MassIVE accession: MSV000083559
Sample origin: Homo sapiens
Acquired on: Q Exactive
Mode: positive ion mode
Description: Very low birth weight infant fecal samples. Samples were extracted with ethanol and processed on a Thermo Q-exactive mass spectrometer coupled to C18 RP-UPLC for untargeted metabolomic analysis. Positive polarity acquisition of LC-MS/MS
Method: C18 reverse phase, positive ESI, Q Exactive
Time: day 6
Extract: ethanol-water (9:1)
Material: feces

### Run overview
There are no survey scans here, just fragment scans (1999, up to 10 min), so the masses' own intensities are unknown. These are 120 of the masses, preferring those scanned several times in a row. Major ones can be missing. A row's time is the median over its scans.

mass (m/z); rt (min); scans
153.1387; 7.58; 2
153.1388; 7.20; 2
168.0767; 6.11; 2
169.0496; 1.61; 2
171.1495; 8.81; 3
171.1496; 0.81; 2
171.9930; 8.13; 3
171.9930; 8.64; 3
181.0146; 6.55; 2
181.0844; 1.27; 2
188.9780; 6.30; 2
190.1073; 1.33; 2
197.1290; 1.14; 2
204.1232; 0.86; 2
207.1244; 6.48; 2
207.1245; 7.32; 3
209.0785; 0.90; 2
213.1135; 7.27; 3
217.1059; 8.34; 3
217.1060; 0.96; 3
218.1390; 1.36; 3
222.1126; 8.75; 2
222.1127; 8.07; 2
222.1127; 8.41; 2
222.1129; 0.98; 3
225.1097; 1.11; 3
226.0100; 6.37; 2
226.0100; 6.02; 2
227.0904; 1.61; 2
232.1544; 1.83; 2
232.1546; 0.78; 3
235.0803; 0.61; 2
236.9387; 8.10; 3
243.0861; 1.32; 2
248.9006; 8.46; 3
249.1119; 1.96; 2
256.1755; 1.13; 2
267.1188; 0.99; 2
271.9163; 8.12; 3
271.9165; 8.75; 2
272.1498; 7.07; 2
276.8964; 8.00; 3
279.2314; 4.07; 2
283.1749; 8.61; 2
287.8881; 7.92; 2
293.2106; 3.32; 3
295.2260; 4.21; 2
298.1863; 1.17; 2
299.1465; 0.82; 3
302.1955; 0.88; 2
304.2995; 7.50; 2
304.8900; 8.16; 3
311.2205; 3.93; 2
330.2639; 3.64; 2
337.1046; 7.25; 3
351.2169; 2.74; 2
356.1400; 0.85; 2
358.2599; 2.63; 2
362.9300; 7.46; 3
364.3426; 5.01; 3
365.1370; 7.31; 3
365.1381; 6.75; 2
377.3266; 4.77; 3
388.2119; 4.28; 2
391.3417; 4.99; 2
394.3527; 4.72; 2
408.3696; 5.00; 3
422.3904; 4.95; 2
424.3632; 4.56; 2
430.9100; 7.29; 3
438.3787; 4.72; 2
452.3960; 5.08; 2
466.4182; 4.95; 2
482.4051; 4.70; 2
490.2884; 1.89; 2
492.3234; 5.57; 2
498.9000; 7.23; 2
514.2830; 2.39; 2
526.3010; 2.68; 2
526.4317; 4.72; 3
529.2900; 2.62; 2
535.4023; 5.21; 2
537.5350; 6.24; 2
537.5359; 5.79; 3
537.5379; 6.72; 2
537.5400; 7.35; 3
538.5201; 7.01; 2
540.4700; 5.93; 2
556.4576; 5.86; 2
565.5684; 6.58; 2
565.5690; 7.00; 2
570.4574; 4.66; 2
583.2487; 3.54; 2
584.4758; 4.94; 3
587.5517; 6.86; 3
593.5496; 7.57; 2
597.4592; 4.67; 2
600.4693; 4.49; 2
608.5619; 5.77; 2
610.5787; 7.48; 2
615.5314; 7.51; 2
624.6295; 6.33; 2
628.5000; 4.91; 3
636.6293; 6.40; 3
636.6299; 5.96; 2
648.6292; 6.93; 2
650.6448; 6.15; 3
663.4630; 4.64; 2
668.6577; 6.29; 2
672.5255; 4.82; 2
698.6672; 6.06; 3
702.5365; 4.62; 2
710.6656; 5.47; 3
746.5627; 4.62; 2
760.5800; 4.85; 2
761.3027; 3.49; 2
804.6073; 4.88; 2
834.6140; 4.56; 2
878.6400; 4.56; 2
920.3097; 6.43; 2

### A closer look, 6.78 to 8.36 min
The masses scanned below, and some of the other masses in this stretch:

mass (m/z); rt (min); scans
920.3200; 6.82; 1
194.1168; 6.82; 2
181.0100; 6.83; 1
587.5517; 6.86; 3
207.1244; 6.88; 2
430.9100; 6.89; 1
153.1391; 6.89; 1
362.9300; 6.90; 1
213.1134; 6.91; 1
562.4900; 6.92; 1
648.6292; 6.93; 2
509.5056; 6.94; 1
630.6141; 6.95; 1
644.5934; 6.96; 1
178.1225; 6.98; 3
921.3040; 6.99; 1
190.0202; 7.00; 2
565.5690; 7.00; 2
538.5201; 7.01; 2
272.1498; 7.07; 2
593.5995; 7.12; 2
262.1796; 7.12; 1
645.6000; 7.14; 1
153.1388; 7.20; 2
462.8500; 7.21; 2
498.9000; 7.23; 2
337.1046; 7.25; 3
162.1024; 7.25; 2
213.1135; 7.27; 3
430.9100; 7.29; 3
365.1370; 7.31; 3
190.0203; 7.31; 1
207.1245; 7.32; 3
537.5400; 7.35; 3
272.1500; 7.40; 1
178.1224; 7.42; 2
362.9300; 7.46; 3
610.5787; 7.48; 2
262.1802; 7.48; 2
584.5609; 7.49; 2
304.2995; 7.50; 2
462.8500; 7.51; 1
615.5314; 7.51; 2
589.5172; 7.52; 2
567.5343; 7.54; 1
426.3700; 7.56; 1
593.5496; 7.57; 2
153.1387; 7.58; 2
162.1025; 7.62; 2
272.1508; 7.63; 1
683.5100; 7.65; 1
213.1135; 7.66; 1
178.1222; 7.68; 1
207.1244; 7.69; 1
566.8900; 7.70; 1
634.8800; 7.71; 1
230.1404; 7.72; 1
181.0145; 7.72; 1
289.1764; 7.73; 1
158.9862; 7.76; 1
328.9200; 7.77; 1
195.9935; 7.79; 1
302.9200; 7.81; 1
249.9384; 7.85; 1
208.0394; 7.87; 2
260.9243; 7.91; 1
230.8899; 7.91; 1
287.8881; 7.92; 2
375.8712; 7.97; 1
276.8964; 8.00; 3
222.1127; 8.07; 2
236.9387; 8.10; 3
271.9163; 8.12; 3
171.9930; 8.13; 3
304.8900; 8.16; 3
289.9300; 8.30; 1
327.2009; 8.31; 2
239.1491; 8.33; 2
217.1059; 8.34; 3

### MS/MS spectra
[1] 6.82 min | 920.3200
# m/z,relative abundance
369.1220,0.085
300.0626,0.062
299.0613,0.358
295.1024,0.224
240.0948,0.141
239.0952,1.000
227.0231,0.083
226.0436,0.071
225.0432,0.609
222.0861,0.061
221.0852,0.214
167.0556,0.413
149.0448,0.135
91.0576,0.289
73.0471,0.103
Reads as siloxane background ion.

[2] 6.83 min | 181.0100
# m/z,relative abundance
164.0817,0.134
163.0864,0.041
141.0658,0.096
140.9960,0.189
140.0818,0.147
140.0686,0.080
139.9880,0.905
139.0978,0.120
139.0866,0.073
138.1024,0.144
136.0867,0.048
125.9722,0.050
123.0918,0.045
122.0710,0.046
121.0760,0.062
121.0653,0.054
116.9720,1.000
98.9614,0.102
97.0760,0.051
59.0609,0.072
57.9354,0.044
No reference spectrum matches. No formula scored well.

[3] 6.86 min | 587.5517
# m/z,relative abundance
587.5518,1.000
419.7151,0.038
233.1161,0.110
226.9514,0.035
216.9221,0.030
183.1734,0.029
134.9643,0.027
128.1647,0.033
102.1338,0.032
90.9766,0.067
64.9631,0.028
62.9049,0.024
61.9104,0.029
The ion is C36H72N2NaO2+. This ion alone may not settle the call.

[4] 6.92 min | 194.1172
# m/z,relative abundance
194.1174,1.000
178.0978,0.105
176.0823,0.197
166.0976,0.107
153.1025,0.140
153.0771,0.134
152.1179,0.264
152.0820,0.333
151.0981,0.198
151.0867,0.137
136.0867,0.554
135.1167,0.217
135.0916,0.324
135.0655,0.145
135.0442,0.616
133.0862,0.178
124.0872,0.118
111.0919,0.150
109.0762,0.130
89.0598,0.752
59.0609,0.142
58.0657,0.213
Ion formula probably C11H16NO2+. This scan alone may not settle the call.

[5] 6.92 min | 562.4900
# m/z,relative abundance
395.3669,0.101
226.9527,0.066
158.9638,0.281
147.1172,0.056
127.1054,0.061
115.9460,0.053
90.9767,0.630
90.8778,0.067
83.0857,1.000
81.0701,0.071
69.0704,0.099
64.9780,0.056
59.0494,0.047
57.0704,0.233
Ion formula probably C36H65O4+. What was isolated is the M+1 isotope of that ion.

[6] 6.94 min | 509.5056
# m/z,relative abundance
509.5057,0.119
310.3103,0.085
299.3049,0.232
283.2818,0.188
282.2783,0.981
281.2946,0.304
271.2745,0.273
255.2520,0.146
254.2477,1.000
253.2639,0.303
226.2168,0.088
[M+H]+ of C32H64N2O2; probably N-[2-(tetradecanoylamino)ethyl]hexadecanamide, CCCCCCCCCCCCCCCC(=O)NCCNC(=O)CCCCCCCCCCCCC or a near isomer.
Peaks: 226.2168: C14H28NO+ | 253.2639: C16H33N2+ | 254.2477: C16H32NO+ | 271.2745: C16H35N2O+ | 281.2946: C18H37N2+ | 282.2783: C18H36NO+ | 299.3049: C18H39N2O+ | 310.3103: C20H40NO+ (C12H25NO lost) | 509.5057: precursor

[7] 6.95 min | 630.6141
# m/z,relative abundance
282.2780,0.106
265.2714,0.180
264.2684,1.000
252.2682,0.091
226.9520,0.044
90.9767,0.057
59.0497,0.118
Tentatively the lipid Cer 42:2;O2 (C42H81NO3, [M+H-H2O]+).
Peaks: 59.0497: C3H7O+ | 252.2682: C17H34N+ | 264.2684: C18H34N+ | 282.2780: C18H36NO+

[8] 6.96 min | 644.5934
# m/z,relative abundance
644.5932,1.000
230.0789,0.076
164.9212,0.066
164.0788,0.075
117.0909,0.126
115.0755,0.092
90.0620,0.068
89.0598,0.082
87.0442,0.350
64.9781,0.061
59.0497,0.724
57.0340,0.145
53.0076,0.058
Tentatively the lipid Cer 40:1;O2 (C40H79NO3, [M+Na]+). This ion alone may not settle the call.
Peaks: 57.0340: C3H5O+ | 59.0497: C3H7O+ | 87.0442: C4H7O2+ | 115.0755: C6H11O2+ | 117.0909: C6H13O2+ | 644.5932: precursor

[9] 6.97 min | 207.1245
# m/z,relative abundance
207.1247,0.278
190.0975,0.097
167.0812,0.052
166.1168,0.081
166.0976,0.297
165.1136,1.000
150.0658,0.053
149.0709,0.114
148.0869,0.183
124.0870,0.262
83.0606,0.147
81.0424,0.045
Ion C10H15N4O+, likely [M+H]+ of C10H14N4O; structure open.
Peaks: 83.0606: C4H7N2+ (C6H8N2O lost) | 124.0870: C6H10N3+ (C4H5NO lost) | 148.0869: C8H10N3+ (C2H5NO lost) | 149.0709: C8H9N2O+ (C2H6N2 lost) | 150.0658: C7H8N3O+ (C3H7N lost) | 165.1136: C8H13N4+ (C2H2O lost) | 166.0976: C8H12N3O+ (C2H3N lost) | 190.0975: C10H12N3O+ (NH3 lost) | 207.1247: precursor

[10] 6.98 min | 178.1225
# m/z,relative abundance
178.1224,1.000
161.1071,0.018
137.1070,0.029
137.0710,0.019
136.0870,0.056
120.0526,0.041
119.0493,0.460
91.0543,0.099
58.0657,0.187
The ion is C11H16NO+.
Peaks: 58.0657: C3H8N+ (C8H8O lost) | 91.0543: C7H7+ (C4H9NO lost) | 119.0493: C8H7O+ (C3H9N lost) | 178.1224: precursor
Chance of each structure for C11H16NO [M]+: (2-formylphenyl)methyl-trimethylazanium, C[N+](C)(C)Cc1ccccc1C=O: 0.08 | (3-formylphenyl)methyl-trimethylazanium, C[N+](C)(C)Cc1cccc(C=O)c1: 0.05 | none of these: 0.87

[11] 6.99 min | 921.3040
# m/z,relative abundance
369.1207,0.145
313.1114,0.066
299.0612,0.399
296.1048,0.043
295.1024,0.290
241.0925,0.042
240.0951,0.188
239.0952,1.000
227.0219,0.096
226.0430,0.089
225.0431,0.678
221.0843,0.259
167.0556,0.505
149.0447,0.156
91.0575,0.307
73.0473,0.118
Reads as siloxane background ion.

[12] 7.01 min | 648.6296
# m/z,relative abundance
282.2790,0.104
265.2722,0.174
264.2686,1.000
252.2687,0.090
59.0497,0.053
Cer 18:1;O2/24:1, C42H81NO3, [M+H]+; ceramide by its class-specific fragments.
Peaks: 59.0497: C3H7O+ | 252.2687: C17H34N+ | 264.2686: C18H34N+ | 282.2790: C18H36NO+

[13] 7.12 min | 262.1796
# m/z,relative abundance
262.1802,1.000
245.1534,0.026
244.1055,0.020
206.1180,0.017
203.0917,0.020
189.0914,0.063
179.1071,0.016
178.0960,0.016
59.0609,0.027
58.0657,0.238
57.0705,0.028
The ion is C16H24NO2+.
Peaks: 57.0705: C4H9+ | 58.0657: C3H8N+ | 179.1071: C11H15O2+ (C5H9N lost) | 189.0914: C12H13O2+ (C4H11N lost) | 206.1180: C12H16NO2+ (C4H8 lost) | 245.1534: C16H21O2+ (NH3 lost) | 262.1802: precursor

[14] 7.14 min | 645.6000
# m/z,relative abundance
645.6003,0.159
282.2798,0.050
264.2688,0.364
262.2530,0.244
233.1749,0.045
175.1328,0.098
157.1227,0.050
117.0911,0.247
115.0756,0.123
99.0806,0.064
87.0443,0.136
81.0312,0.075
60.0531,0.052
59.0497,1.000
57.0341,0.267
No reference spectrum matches. No formula scored well. Fragments with one fitting formula: 115.0756 C6H11O2+, 99.0806 C6H11O+, 87.0443 C4H7O2+, 59.0497 C3H7O+, 57.0341 C3H5O+.

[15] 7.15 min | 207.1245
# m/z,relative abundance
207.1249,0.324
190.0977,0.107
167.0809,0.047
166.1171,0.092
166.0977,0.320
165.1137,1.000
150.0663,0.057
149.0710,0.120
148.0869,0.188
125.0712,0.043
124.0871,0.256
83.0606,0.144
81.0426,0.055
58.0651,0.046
The ion is C10H15N4O+.
Peaks: 58.0651: C3H8N+ (C7H7N3O lost) | 83.0606: C4H7N2+ (C6H8N2O lost) | 124.0871: C6H10N3+ (C4H5NO lost) | 125.0712: C6H9N2O+ (C4H6N2 lost) | 148.0869: C8H10N3+ (C2H5NO lost) | 149.0710: C8H9N2O+ (C2H6N2 lost) | 150.0663: C7H8N3O+ (C3H7N lost) | 165.1137: C8H13N4+ (C2H2O lost) | 166.0977: C8H12N3O+ (C2H3N lost) | 190.0977: C10H12N3O+ (NH3 lost) | 207.1249: precursor

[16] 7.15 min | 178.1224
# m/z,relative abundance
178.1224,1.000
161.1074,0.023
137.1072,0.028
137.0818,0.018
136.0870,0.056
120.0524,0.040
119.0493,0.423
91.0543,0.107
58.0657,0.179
The ion is C11H16NO+.
Peaks: 58.0657: C3H8N+ (C8H8O lost) | 91.0543: C7H7+ (C4H9NO lost) | 119.0493: C8H7O+ (C3H9N lost) | 178.1224: precursor
Chance of each structure for C11H16NO [M]+: (2-formylphenyl)methyl-trimethylazanium, C[N+](C)(C)Cc1ccccc1C=O: 0.08 | (3-formylphenyl)methyl-trimethylazanium, C[N+](C)(C)Cc1cccc(C=O)c1: 0.05 | none of these: 0.87

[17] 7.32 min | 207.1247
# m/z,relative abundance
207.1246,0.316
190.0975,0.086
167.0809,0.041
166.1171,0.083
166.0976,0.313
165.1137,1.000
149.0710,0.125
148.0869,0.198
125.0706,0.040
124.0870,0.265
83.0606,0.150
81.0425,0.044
Ion formula probably C10H15N4O+.
Peaks: 83.0606: C4H7N2+ (C6H8N2O lost) | 124.0870: C6H10N3+ (C4H5NO lost) | 125.0706: C6H9N2O+ (C4H6N2 lost) | 148.0869: C8H10N3+ (C2H5NO lost) | 149.0710: C8H9N2O+ (C2H6N2 lost) | 165.1137: C8H13N4+ (C2H2O lost) | 166.0976: C8H12N3O+ (C2H3N lost) | 190.0975: C10H12N3O+ (NH3 lost) | 207.1246: precursor

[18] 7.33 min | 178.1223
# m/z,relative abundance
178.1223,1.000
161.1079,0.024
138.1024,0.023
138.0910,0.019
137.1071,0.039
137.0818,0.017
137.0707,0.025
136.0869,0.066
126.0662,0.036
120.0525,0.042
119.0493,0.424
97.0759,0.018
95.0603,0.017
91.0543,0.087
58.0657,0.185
The ion is C11H16NO+.
Peaks: 58.0657: C3H8N+ (C8H8O lost) | 91.0543: C7H7+ (C4H9NO lost) | 119.0493: C8H7O+ (C3H9N lost) | 138.0910: C8H12NO+ (C3H4 lost) | 178.1223: precursor
Chance of each structure for C11H16NO [M]+: (2-formylphenyl)methyl-trimethylazanium, C[N+](C)(C)Cc1ccccc1C=O: 0.08 | (3-formylphenyl)methyl-trimethylazanium, C[N+](C)(C)Cc1cccc(C=O)c1: 0.05 | none of these: 0.87

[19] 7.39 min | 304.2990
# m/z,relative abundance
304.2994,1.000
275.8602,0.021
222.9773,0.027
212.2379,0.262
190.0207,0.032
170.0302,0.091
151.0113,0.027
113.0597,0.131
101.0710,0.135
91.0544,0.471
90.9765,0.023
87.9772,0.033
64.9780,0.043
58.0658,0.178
Benzododecinium, CCCCCCCCCCCC[N+](C)(C)Cc1ccccc1 or a close isomer (C21H38N, [M]+). Likely class: Benzene and substituted derivatives.
Peaks: 58.0658: C3H8N+ | 91.0544: C7H7+ | 212.2379: C14H30N+ (C7H8 lost) | 304.2994: precursor

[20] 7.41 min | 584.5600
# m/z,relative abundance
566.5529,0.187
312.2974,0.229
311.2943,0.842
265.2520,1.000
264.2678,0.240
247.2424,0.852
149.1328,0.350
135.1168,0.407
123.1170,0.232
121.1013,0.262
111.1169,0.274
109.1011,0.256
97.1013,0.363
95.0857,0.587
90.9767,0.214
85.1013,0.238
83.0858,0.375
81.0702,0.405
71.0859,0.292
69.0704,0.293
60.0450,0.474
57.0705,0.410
The ion is C36H74NO4+. Likely class: Fatty Acyls.
Peaks: 57.0705: C4H9+ | 69.0704: C5H9+ | 71.0859: C5H11+ | 81.0702: C6H9+ | 83.0858: C6H11+ | 85.1013: C6H13+ | 95.0857: C7H11+ | 97.1013: C7H13+ | 109.1011: C8H13+ | 111.1169: C8H15+ | 121.1013: C9H13+ | 123.1170: C9H15+ | 135.1168: C10H15+ | 149.1328: C11H17+ | 247.2424: C18H31+ | 264.2678: C18H34N+ | 265.2520: C18H33O+ | 311.2943: C20H39O2+ | 566.5529: C36H72NO3+ (H2O lost)

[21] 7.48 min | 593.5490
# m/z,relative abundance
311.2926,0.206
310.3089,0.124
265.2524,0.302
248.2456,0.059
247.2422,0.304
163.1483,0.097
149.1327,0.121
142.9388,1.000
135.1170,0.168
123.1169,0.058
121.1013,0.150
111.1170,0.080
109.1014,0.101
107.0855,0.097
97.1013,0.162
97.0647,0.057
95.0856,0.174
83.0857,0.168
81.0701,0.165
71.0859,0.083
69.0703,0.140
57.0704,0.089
The ion is C38H73O4+. Likely class: Fatty Acyls. This scan alone may not settle the call.
Peaks: 57.0704: C4H9+ | 69.0703: C5H9+ | 71.0859: C5H11+ | 81.0701: C6H9+ | 83.0857: C6H11+ | 95.0856: C7H11+ | 97.0647: C6H9O+ | 97.1013: C7H13+ | 107.0855: C8H11+ | 109.1014: C8H13+ | 111.1170: C8H15+ | 121.1013: C9H13+ | 123.1169: C9H15+ | 135.1170: C10H15+ | 149.1327: C11H17+ | 163.1483: C12H19+ | 247.2422: C18H31+ | 265.2524: C18H33O+

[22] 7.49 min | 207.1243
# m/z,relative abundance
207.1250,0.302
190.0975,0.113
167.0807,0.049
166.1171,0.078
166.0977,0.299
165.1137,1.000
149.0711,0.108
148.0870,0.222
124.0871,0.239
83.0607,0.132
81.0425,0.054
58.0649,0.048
Ion C10H15N4O+, likely [M+H]+ of C10H14N4O; structure open.
Peaks: 58.0649: C3H8N+ (C7H7N3O lost) | 83.0607: C4H7N2+ (C6H8N2O lost) | 124.0871: C6H10N3+ (C4H5NO lost) | 148.0870: C8H10N3+ (C2H5NO lost) | 149.0711: C8H9N2O+ (C2H6N2 lost) | 165.1137: C8H13N4+ (C2H2O lost) | 166.0977: C8H12N3O+ (C2H3N lost) | 190.0975: C10H12N3O+ (NH3 lost) | 207.1250: precursor

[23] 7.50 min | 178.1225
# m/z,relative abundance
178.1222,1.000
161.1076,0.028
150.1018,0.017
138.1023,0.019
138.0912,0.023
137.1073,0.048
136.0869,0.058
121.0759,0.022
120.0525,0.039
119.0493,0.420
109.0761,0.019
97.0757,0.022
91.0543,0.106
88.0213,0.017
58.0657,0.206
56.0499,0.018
The ion is C11H16NO+.
Peaks: 56.0499: C3H6N+ (C8H10O lost) | 58.0657: C3H8N+ (C8H8O lost) | 91.0543: C7H7+ (C4H9NO lost) | 119.0493: C8H7O+ (C3H9N lost) | 138.0912: C8H12NO+ (C3H4 lost) | 178.1222: precursor
Chance of each structure for C11H16NO [M]+: (2-formylphenyl)methyl-trimethylazanium, C[N+](C)(C)Cc1ccccc1C=O: 0.08 | (3-formylphenyl)methyl-trimethylazanium, C[N+](C)(C)Cc1cccc(C=O)c1: 0.05 | none of these: 0.87

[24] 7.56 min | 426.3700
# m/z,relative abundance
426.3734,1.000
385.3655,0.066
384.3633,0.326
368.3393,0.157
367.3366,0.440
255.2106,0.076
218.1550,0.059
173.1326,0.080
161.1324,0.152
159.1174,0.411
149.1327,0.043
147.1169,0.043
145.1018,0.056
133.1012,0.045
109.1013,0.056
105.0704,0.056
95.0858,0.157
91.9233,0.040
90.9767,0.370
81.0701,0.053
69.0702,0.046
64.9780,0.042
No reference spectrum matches. No formula scored well. Fragments with one fitting formula: 173.1326 C13H17+, 161.1324 C12H17+, 159.1174 C12H15+, 149.1327 C11H17+, 147.1169 C11H15+, 145.1018 C11H13+, 133.1012 C10H13+, 109.1013 C8H13+, 105.0704 C8H9+, 95.0858 C7H11+, 81.0701 C6H9+, 69.0702 C5H9+.

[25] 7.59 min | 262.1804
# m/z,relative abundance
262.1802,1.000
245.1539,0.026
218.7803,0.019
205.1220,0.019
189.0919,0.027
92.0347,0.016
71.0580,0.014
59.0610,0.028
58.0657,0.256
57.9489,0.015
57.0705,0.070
The ion is C16H24NO2+.
Peaks: 57.0705: C4H9+ | 58.0657: C3H8N+ | 189.0919: C12H13O2+ (C4H11N lost) | 205.1220: C13H17O2+ (C3H7N lost) | 245.1539: C16H21O2+ (NH3 lost) | 262.1802: precursor

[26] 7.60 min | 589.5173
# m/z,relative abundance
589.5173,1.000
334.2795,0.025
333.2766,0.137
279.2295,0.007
Ion C36H70NaO4+, likely [M+Na]+ of C36H70O4; structure open. Likely class: Fatty Acyls. This ion alone may not settle the call.
Peaks: 279.2295: C16H32NaO2+ | 333.2766: C20H38NaO2+ | 589.5173: precursor

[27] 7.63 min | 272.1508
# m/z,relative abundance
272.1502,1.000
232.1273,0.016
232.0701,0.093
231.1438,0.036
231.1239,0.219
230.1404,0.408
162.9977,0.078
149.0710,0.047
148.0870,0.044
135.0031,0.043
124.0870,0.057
The ion is C14H18N5O+. This ion alone may not settle the call.
Peaks: 124.0870: C6H10N3+ (C8H8N2O lost) | 148.0870: C8H10N3+ (C6H8N2O lost) | 149.0710: C8H9N2O+ (C6H9N3 lost) | 230.1404: C12H16N5+ (C2H2O lost) | 231.1239: C12H15N4O+ (C2H3N lost) | 272.1502: precursor

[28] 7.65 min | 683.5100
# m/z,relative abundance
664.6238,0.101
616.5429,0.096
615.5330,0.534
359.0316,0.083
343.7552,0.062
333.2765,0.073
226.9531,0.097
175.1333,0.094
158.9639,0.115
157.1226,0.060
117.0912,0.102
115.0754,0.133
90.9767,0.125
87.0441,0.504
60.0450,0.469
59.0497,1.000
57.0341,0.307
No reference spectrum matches. No formula scored well. Fragments with one fitting formula: 157.1226 C9H17O2+, 117.0912 C6H13O2+, 87.0441 C4H7O2+, 60.0450 C2H6NO+, 59.0497 C3H7O+, 57.0341 C3H5O+.

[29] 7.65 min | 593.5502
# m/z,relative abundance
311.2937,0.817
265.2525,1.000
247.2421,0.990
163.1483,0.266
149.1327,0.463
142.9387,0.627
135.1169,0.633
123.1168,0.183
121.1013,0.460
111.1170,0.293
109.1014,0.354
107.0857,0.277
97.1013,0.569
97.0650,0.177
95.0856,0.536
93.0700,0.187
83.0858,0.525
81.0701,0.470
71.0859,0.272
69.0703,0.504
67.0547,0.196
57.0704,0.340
The ion is C38H73O4+. Likely class: Fatty Acyls.
Peaks: 57.0704: C4H9+ | 67.0547: C5H7+ | 69.0703: C5H9+ | 71.0859: C5H11+ | 81.0701: C6H9+ | 83.0858: C6H11+ | 93.0700: C7H9+ | 95.0856: C7H11+ | 97.0650: C6H9O+ | 97.1013: C7H13+ | 107.0857: C8H11+ | 109.1014: C8H13+ | 111.1170: C8H15+ | 121.1013: C9H13+ | 123.1168: C9H15+ | 135.1169: C10H15+ | 149.1327: C11H17+ | 163.1483: C12H19+ | 247.2421: C18H31+ | 265.2525: C18H33O+ | 311.2937: C20H39O2+

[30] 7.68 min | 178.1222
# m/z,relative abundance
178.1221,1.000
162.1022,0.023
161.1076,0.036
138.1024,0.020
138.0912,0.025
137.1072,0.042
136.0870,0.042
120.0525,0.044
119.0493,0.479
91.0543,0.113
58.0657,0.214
The ion is C11H16NO+.
Peaks: 58.0657: C3H8N+ (C8H8O lost) | 91.0543: C7H7+ (C4H9NO lost) | 119.0493: C8H7O+ (C3H9N lost) | 138.0912: C8H12NO+ (C3H4 lost) | 178.1221: precursor
Chance of each structure for C11H16NO [M]+: (2-formylphenyl)methyl-trimethylazanium, C[N+](C)(C)Cc1ccccc1C=O: 0.08 | (3-formylphenyl)methyl-trimethylazanium, C[N+](C)(C)Cc1cccc(C=O)c1: 0.05 | none of these: 0.87

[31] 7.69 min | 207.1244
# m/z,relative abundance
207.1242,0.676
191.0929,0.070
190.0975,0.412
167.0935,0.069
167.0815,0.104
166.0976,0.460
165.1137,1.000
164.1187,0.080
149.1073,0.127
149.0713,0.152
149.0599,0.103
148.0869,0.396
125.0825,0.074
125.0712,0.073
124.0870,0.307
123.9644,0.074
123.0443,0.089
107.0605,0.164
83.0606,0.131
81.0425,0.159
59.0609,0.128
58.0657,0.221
The ion is C10H15N4O+.
Peaks: 58.0657: C3H8N+ (C7H7N3O lost) | 59.0609: C2H7N2+ (C8H8N2O lost) | 83.0606: C4H7N2+ (C6H8N2O lost) | 107.0605: C6H7N2+ (C4H8N2O lost) | 124.0870: C6H10N3+ (C4H5NO lost) | 125.0712: C6H9N2O+ (C4H6N2 lost) | 125.0825: C5H9N4+ (C5H6O lost) | 148.0869: C8H10N3+ (C2H5NO lost) | 149.0713: C8H9N2O+ (C2H6N2 lost) | 149.1073: C9H13N2+ (CH2N2O lost) | 164.1187: C9H14N3+ (HNCO lost) | 165.1137: C8H13N4+ (C2H2O lost) | 166.0976: C8H12N3O+ (C2H3N lost) | 167.0935: C7H11N4O+ (C3H4 lost) | 190.0975: C10H12N3O+ (NH3 lost) | 191.0929: C9H11N4O+ (CH4 lost) | 207.1242: precursor

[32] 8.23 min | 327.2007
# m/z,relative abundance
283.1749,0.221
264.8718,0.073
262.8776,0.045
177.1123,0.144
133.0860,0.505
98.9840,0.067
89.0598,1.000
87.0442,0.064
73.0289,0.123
heptaethylene glycol, OCCOCCOCCOCCOCCOCCOCCO or a close isomer (C14H30O8, [M+H]+). Likely class: Organooxygen compounds.
Peaks: 73.0289: C3H5O2+ | 87.0442: C4H7O2+ | 89.0598: C4H9O2+ | 133.0860: C6H13O3+ (C8H18O5 lost) | 177.1123: C8H17O4+ (C6H14O4 lost) | 283.1749: C12H27O7+ (C2H4O lost)
Chance of each structure for C14H30O8 [M+H]+: heptaethylene glycol, OCCOCCOCCOCCOCCOCCOCCO: 0.50 | none of these: 0.50

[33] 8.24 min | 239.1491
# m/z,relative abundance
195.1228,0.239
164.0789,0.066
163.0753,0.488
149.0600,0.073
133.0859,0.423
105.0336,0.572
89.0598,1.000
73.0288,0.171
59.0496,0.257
The ion is C10H23O6+. Likely class: Organooxygen compounds. May be an in-source fragment.
Peaks: 59.0496: C3H7O+ (C7H16O5 lost) | 73.0288: C3H5O2+ | 89.0598: C4H9O2+ (C6H14O4 lost) | 105.0336: C7H5O+ | 133.0859: C6H13O3+ (C4H10O3 lost) | 195.1228: C8H19O5+ (C2H4O lost)

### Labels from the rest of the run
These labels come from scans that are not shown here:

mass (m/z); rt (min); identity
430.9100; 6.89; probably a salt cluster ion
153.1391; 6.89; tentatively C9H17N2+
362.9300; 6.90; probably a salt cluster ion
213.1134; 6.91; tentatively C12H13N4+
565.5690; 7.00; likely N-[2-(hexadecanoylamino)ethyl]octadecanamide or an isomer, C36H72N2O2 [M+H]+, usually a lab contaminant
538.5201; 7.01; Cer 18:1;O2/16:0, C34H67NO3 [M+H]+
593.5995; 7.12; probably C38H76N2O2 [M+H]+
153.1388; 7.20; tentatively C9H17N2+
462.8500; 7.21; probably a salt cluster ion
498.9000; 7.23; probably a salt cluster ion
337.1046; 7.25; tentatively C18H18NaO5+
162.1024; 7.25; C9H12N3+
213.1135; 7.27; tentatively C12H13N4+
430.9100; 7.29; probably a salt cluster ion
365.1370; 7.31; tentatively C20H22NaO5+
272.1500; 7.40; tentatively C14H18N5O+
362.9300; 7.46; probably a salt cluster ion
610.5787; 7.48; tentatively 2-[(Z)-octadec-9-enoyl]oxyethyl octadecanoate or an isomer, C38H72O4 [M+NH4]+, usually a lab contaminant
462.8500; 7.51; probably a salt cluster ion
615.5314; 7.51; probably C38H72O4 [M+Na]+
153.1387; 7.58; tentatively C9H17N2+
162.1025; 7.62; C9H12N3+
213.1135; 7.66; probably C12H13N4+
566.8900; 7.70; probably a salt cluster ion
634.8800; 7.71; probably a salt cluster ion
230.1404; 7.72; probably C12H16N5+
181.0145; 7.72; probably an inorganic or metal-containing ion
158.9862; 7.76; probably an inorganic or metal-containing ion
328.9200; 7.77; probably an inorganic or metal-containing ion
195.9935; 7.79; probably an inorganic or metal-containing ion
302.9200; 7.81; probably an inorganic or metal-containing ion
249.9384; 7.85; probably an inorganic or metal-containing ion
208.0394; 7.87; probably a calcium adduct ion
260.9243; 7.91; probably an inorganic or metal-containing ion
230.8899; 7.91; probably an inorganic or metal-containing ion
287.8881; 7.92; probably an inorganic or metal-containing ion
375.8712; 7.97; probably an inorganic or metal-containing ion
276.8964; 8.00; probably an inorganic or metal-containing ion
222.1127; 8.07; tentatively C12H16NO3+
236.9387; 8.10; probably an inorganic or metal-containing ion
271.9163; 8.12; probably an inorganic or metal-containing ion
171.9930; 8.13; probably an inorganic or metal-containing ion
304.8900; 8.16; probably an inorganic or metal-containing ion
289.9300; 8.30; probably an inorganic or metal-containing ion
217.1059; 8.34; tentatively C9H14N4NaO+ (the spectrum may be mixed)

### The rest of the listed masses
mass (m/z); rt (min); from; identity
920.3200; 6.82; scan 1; probably a siloxane background ion
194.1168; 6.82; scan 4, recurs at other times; tentatively C11H16NO2+ (perhaps background, or a peak's tail)
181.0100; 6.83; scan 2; unknown
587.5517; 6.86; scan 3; probably C36H72N2NaO2+
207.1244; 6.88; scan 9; probably C10H14N4O [M+H]+
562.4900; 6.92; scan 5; perhaps an isotope peak of C36H65O4+
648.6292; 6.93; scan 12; Cer 18:1;O2/24:1, C42H81NO3 [M+H]+
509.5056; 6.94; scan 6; likely N-[2-(tetradecanoylamino)ethyl]hexadecanamide or an isomer, C32H64N2O2 [M+H]+, usually a lab contaminant
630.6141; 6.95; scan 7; tentatively Cer 42:2;O2, C42H81NO3 [M+H-H2O]+
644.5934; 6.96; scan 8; tentatively Cer 40:1;O2, C40H79NO3 [M+Na]+
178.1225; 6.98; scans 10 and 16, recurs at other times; C11H16NO+ (perhaps background, or a peak's tail)
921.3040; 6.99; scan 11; probably a siloxane background ion
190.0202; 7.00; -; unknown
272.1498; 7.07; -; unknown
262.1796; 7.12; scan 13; C16H24NO2+
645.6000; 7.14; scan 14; unknown
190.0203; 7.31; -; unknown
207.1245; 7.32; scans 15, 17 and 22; probably C10H14N4O [M+H]+
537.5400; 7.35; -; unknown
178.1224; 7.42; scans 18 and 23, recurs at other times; C11H16NO+ (perhaps background, or a peak's tail)
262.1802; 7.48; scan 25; C16H24NO2+
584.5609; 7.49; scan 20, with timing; probably [M+NH4]+ of the molecule that gives 589.5172 (C36H70O4)
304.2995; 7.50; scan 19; Benzododecinium or an isomer, C21H38N [M]+, usually a lab contaminant
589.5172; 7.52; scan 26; probably C36H70O4 [M+Na]+
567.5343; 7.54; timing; probably [M+H]+ of the molecule that gives 589.5172 (C36H70O4)
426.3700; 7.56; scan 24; unknown
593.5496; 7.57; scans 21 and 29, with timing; probably [M+H]+ of the molecule that gives 615.5314 (C38H72O4)
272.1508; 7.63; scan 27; probably C14H18N5O+
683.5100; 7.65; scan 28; unknown
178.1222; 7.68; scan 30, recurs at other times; C11H16NO+ (perhaps background, or a peak's tail)
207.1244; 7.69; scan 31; C10H15N4O+
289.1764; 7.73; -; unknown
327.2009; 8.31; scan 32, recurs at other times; heptaethylene glycol or an isomer, C14H30O8 [M+H]+, usually a lab contaminant (perhaps background, or a peak's tail)
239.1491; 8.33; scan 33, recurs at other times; C10H23O6+ (perhaps background, or a peak's tail)

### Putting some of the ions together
- At 7.51 min, 2 masses probably come from one molecule, C38H72O4: 615.5314 [M+Na]+ and 593.5496 [M+H]+.
- At 7.52 min, 3 masses probably come from one molecule, C36H70O4: 589.5172 [M+Na]+, 567.5343 [M+H]+ and 584.5609 [M+NH4]+.